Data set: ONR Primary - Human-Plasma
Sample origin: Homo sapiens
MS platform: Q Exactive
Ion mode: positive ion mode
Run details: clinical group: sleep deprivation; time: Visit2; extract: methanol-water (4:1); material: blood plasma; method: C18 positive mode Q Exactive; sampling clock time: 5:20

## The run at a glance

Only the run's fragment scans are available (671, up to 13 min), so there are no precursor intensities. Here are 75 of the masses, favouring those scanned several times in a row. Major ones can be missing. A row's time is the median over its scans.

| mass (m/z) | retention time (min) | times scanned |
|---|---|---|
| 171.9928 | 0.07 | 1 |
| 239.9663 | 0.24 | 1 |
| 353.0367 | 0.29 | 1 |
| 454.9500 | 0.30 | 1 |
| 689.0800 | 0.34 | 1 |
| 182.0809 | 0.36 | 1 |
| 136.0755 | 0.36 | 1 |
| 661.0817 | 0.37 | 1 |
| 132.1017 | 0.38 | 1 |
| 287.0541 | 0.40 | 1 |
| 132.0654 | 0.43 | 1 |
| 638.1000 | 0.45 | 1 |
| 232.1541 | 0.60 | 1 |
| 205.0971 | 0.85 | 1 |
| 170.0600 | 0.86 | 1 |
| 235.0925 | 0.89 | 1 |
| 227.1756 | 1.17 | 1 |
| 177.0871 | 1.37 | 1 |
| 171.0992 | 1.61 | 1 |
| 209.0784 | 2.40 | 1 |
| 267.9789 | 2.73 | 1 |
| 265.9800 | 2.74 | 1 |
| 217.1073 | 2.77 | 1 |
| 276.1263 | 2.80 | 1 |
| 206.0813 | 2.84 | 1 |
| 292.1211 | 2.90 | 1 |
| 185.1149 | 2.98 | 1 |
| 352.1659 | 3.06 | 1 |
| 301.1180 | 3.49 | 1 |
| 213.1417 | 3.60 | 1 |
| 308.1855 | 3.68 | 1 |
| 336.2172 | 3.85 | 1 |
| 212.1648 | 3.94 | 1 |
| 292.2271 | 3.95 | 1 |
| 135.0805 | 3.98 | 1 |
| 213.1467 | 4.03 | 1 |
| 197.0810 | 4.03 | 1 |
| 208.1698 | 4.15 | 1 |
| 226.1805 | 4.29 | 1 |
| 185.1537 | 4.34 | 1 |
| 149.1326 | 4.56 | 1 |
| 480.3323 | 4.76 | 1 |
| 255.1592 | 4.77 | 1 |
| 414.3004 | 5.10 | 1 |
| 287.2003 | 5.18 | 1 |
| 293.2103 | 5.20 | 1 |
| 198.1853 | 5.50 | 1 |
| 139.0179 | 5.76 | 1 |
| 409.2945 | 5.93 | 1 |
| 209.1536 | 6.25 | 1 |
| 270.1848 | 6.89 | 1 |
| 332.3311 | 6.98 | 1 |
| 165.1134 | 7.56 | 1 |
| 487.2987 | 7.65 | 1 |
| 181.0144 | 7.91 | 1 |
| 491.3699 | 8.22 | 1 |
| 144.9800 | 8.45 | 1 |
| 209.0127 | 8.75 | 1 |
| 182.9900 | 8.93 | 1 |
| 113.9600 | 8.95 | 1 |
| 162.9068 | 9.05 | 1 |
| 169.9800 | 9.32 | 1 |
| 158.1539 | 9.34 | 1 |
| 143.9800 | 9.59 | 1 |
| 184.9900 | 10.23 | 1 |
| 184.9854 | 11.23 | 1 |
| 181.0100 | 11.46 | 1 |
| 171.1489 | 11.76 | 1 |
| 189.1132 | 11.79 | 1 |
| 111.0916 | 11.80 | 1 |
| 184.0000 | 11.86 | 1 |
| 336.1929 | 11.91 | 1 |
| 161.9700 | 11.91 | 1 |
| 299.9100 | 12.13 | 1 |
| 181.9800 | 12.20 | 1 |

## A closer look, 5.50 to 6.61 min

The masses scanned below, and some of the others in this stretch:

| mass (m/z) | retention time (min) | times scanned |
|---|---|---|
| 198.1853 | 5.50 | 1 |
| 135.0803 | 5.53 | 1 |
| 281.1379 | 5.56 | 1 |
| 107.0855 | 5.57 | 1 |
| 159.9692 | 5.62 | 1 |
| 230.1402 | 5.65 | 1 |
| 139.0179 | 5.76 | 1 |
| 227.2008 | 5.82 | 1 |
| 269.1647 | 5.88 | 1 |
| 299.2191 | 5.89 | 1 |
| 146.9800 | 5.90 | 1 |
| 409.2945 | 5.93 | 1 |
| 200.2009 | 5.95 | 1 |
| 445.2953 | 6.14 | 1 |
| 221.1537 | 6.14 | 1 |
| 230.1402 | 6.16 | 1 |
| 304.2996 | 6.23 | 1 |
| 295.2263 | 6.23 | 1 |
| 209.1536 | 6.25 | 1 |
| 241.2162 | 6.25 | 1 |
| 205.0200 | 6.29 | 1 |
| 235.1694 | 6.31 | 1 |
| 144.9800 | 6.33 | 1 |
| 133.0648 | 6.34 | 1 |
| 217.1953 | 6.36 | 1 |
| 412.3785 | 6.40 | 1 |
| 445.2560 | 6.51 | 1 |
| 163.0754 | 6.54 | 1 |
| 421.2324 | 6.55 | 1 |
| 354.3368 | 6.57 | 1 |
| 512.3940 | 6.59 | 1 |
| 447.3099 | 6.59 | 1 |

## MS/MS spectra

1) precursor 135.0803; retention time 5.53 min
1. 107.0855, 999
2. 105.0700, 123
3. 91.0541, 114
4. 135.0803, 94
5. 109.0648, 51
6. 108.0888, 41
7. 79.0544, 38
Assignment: The ion is C9H11O+. (p = 1.00). Likely class: Benzene and substituted derivatives.
Peak formulas, by exact mass: 91.0541 C7H7+ (loss of C2H4O) | 105.0700 C8H9+ (loss of CH2O) | 107.0855 C8H11+ (loss of CO) | 109.0648 C7H9O+ (loss of C2H2) | 135.0803 precursor

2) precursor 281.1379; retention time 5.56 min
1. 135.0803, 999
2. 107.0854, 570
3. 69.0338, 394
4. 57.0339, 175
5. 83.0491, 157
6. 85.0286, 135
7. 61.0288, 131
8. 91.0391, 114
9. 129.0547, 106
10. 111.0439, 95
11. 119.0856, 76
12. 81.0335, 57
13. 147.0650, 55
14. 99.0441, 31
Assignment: The ion is C15H21O5+. (p = 1.00).
Structure candidates for C15H22O6 [M+H-H2O]+, most likely first: 27% Cc1ccc(C2OC(CO)C(O)C(C(O)CO)O2)cc1C | 9% Cc1ccc(C2OCC(O)C(C(O)C(O)CO)O2)cc1C | 7% Cc1ccc(C2OCC(O)C(C(O)C(O)CO)O2)c(C)c1 | 57% not listed
Peak formulas, by exact mass: 57.0339 C3H5O+ | 61.0288 C2H5O2+ | 69.0338 C4H5O+ | 81.0335 C5H5O+ | 83.0491 C5H7O+ (loss of C10H14O4) | 85.0286 C4H5O2+ (loss of C11H16O3) | 91.0391 C3H7O3+ (loss of C12H14O2) | 107.0854 C8H11+ (loss of C7H10O5) | 111.0439 C6H7O2+ (loss of C9H14O3) | 119.0856 C9H11+ (loss of C6H10O5) | 129.0547 C6H9O3+ (loss of C9H12O2) | 135.0803 C9H11O+ (loss of C6H10O4) | 147.0650 C6H11O4+ (loss of C9H10O)

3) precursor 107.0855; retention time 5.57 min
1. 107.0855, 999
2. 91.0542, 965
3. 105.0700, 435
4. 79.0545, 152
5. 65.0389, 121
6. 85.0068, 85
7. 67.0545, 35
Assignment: The ion is C8H11+. (p = 1.00).
Peak formulas, by exact mass: 65.0389 C5H5+ (loss of C3H6) | 79.0545 C6H7+ (loss of C2H4) | 91.0542 C7H7+ (loss of CH4) | 107.0855 precursor

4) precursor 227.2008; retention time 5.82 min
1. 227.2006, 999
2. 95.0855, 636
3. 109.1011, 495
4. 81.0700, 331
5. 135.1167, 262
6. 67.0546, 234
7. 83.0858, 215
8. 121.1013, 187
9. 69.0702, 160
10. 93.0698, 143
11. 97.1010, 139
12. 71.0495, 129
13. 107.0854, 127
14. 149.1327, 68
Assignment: Ion C14H27O2+, likely [M+H]+ of C14H26O2; structure open. (p = 0.90).
Structure candidates for C14H26O2 [M+H]+, most likely first: 6% oxacyclopentadecan-8-one, O=C1CCCCCCCOCCCCCC1 | 5% 14-hydroxytetradec-9-en-2-one, CC(=O)CCCCCCC=CCCCCO | 4% tetradeca-5,9-diene-1,14-diol, OCCCCC=CCCC=CCCCCO | 85% not listed
Peak formulas, by exact mass: 67.0546 C5H7+ (loss of C9H20O2) | 69.0702 C5H9+ (loss of C9H18O2) | 71.0495 C4H7O+ (loss of C10H20O) | 81.0700 C6H9+ (loss of C8H18O2) | 83.0858 C6H11+ (loss of C8H16O2) | 93.0698 C7H9+ | 95.0855 C7H11+ (loss of C7H16O2) | 97.1010 C7H13+ (loss of C7H14O2) | 107.0854 C8H11+ | 109.1011 C8H13+ (loss of C6H14O2) | 121.1013 C9H13+ | 149.1327 C11H17+ | 227.2006 precursor

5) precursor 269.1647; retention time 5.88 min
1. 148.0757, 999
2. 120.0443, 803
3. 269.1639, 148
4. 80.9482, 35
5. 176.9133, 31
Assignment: 1,3-diethyldiphenylurea, CCN(C(=O)N(CC)c1ccccc1)c1ccccc1; C17H20N2O, [M+H]+. No standard was run. (p = 0.94). Likely class: Benzene and substituted derivatives.
Structure candidates for C17H20N2O [M+H]+, most likely first: 94% 1,3-diethyldiphenylurea, CCN(C(=O)N(CC)c1ccccc1)c1ccccc1 | 6% not listed
Peak formulas, by exact mass: 120.0443 C7H6NO+ (loss of C10H15N) | 148.0757 C9H10NO+ (*C(=O)N(CC)c1ccccc1) | 269.1639 precursor

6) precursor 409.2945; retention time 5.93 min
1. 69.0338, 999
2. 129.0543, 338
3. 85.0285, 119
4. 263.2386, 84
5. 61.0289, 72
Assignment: Ion C24H41O5+, likely [M+H]+ of C24H40O5; structure open. (p = 0.74).
Structure candidates, most likely first: 42% CCCCCC=CCC=CCCCCCCCC(=O)OC1COC2C(O)COC12 as [M+H]+ | 4% CCCCCCC(O)CC=CCCCCCCCC(=O)OC1COC2C(O)COC12 as [M+H-H2O]+ | 3% CCCCCC=CCC=CCCCCCCCC(=O)OCC(O)C1OCC(O)C1O as [M+H-H2O]+ | 51% not listed
Peak formulas, by exact mass: 61.0289 C2H5O2+ | 69.0338 C4H5O+ | 85.0285 C4H5O2+ | 129.0543 C6H9O3+

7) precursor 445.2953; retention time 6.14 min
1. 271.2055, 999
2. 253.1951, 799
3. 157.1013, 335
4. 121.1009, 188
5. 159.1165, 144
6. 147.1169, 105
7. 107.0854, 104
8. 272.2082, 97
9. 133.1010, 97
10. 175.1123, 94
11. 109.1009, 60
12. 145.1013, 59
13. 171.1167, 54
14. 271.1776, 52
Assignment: The ion is C27H41O5+. (p = 1.00). Likely class: Steroids and steroid derivatives.
Peak formulas, by exact mass: 107.0854 C8H11+ | 109.1009 C8H13+ | 121.1009 C9H13+ | 133.1010 C10H13+ | 145.1013 C11H13+ | 147.1169 C11H15+ | 157.1013 C12H13+ | 159.1165 C12H15+ | 171.1167 C13H15+ | 175.1123 C12H15O+ | 253.1951 C19H25+ (loss of C8H16O5) | 271.2055 C19H27O+ (loss of C8H14O4)

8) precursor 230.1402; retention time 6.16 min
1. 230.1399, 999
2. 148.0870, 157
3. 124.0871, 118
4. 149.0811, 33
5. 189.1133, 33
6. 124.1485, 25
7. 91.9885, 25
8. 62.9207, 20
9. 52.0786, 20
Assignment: The ion is C12H16N5+. (p = 1.00). Likely class: Diazines.
Peak formulas, by exact mass: 124.0871 C6H10N3+ (loss of C6H6N2) | 148.0870 C8H10N3+ (loss of C4H6N2) | 149.0811 C7H9N4+ (loss of C5H7N) | 189.1133 C10H13N4+ (loss of C2H3N) | 230.1399 precursor

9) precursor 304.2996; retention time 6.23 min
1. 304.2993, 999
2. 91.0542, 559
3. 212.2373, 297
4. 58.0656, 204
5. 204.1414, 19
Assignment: Benzododecinium, CCCCCCCCCCCC[N+](C)(C)Cc1ccccc1 or a close isomer (C21H38N, [M]+). (p = 0.97). Likely class: Benzene and substituted derivatives.
Peak formulas, by exact mass: 58.0656 C3H8N+ | 91.0542 C7H7+ | 212.2373 C14H30N+ (loss of C7H8) | 304.2993 precursor

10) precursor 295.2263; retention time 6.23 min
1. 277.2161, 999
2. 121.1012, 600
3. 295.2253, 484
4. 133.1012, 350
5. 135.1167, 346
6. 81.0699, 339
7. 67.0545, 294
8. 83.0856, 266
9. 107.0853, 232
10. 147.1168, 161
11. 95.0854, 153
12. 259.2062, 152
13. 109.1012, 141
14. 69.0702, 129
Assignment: The ion is C18H31O3+. (p = 1.00).
Peak formulas, by exact mass: 67.0545 C5H7+ | 69.0702 C5H9+ | 81.0699 C6H9+ | 83.0856 C6H11+ | 95.0854 C7H11+ | 107.0853 C8H11+ (loss of C10H20O3) | 109.1012 C8H13+ (loss of C10H18O3) | 121.1012 C9H13+ (loss of C9H18O3) | 133.1012 C10H13+ (loss of C8H18O3) | 135.1167 C10H15+ (loss of C8H16O3) | 147.1168 C11H15+ (loss of C7H16O3) | 259.2062 C18H27O+ (loss of 2 H2O) | 277.2161 C18H29O2+ (loss of H2O) | 295.2253 precursor

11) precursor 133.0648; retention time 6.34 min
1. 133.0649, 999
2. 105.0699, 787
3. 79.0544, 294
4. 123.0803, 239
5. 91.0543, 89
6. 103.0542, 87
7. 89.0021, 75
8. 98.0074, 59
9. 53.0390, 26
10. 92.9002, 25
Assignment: The ion is C9H9O+. (p = 1.00). Likely class: Benzene and substituted derivatives.
Peak formulas, by exact mass: 79.0544 C6H7+ (loss of C3H2O) | 91.0543 C7H7+ (loss of C2H2O) | 103.0542 C8H7+ (loss of CH2O) | 105.0699 C8H9+ (loss of CO) | 133.0649 precursor

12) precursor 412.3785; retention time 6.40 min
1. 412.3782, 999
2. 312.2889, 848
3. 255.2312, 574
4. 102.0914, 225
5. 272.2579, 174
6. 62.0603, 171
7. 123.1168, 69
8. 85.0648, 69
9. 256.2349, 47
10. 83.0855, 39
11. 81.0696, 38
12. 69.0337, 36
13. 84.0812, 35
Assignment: Ion C25H50NO3+, likely [M+H]+ of C25H49NO3; structure open. (p = 0.90). Likely class: Fatty Acyls.
Structure candidates for C25H49NO3 [M+H]+, most likely first: 18% CCCCCCCCCCCCCC(=O)OCCN1C(C)(C)CC(O)CC1(C)C (in silico) | 82% not listed
Peak formulas, by exact mass: 62.0603 C2H8NO+ | 69.0337 C4H5O+ | 81.0696 C6H9+ | 83.0855 C6H11+ | 84.0812 C5H10N+ | 85.0648 C5H9O+ | 102.0914 C5H12NO+ | 123.1168 C9H15+ | 255.2312 C16H31O2+ (loss of C9H19NO) | 272.2579 C16H34NO2+ (loss of C9H16O) | 312.2889 C19H38NO2+ (loss of C6H12O) | 412.3782 precursor

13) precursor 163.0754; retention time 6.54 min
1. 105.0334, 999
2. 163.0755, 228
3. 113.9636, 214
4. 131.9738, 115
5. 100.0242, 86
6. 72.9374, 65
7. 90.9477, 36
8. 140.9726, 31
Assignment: The ion is C10H11O2+. (p = 0.92).
Peak formulas, by exact mass: 105.0334 C7H5O+ (loss of C3H6O) | 163.0755 precursor

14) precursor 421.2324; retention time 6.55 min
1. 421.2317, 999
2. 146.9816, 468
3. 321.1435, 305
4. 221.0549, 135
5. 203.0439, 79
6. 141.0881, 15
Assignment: Ion C18H39NaO7P+, likely [M+Na]+ of C18H39O7P; structure open. (p = 1.00). Likely class: Organic phosphoric acids and derivatives.
Structure candidates for C18H39O7P [M+Na]+, most likely first: 17% Tri(butoxyethyl)phosphate, CCCCOCCOP(=O)(OCCOCCCC)OCCOCCCC | 83% not listed
Peak formulas, by exact mass: 146.9816 C2H5NaO4P+ | 203.0439 C6H13NaO4P+ | 221.0549 C6H15NaO5P+ | 321.1435 C12H27NaO6P+ (loss of C6H12O) | 421.2317 precursor

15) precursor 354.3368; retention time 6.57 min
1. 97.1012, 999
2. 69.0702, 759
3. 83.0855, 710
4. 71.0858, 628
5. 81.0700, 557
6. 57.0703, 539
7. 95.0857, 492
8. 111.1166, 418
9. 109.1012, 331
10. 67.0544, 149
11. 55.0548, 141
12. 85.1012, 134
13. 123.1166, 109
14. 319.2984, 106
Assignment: The ion is C22H44NO2+. (p = 1.00).
Peak formulas, by exact mass: 55.0548 C4H7+ | 57.0703 C4H9+ | 67.0544 C5H7+ | 69.0702 C5H9+ | 71.0858 C5H11+ | 81.0700 C6H9+ | 83.0855 C6H11+ | 85.1012 C6H13+ | 95.0857 C7H11+ | 97.1012 C7H13+ | 109.1012 C8H13+ | 111.1166 C8H15+ | 123.1166 C9H15+ | 319.2984 C22H39O+ (loss of H2O + NH3)

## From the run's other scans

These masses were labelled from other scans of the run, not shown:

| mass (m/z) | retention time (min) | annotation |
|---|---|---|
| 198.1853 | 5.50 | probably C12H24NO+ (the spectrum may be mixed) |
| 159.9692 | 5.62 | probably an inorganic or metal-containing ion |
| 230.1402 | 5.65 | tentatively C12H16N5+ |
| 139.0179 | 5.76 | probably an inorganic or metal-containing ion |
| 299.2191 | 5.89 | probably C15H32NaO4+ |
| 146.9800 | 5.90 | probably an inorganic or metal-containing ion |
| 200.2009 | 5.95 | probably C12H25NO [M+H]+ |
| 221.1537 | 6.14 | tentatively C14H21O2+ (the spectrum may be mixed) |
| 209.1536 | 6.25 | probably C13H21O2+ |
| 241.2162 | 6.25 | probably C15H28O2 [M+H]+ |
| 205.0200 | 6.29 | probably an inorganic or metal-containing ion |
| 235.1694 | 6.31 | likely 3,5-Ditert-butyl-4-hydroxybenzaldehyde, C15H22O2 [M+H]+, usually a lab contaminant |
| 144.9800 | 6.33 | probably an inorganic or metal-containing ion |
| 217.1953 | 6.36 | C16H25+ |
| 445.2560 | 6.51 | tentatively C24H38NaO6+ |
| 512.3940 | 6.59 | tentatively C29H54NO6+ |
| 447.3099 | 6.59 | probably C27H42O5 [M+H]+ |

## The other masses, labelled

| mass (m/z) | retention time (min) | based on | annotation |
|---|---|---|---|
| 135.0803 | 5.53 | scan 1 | C9H11O+ |
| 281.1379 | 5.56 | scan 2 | C15H21O5+ |
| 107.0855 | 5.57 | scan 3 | C8H11+ |
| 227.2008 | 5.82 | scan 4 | probably C14H26O2 [M+H]+ |
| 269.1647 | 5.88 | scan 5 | 1,3-diethyldiphenylurea, C17H20N2O [M+H]+, usually a lab contaminant |
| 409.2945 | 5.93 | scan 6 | probably C24H40O5 [M+H]+ |
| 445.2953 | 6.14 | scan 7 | C27H41O5+ |
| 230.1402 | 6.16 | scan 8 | C12H16N5+ |
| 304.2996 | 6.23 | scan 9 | Benzododecinium or an isomer, C21H38N [M]+, usually a lab contaminant |
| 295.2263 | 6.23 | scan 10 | C18H31O3+ |
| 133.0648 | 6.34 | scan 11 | C9H9O+ |
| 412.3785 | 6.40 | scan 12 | probably C25H49NO3 [M+H]+ |
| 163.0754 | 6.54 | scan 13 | C10H11O2+ |
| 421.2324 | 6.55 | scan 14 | probably C18H39O7P [M+Na]+ |
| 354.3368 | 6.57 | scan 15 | C22H44NO2+ |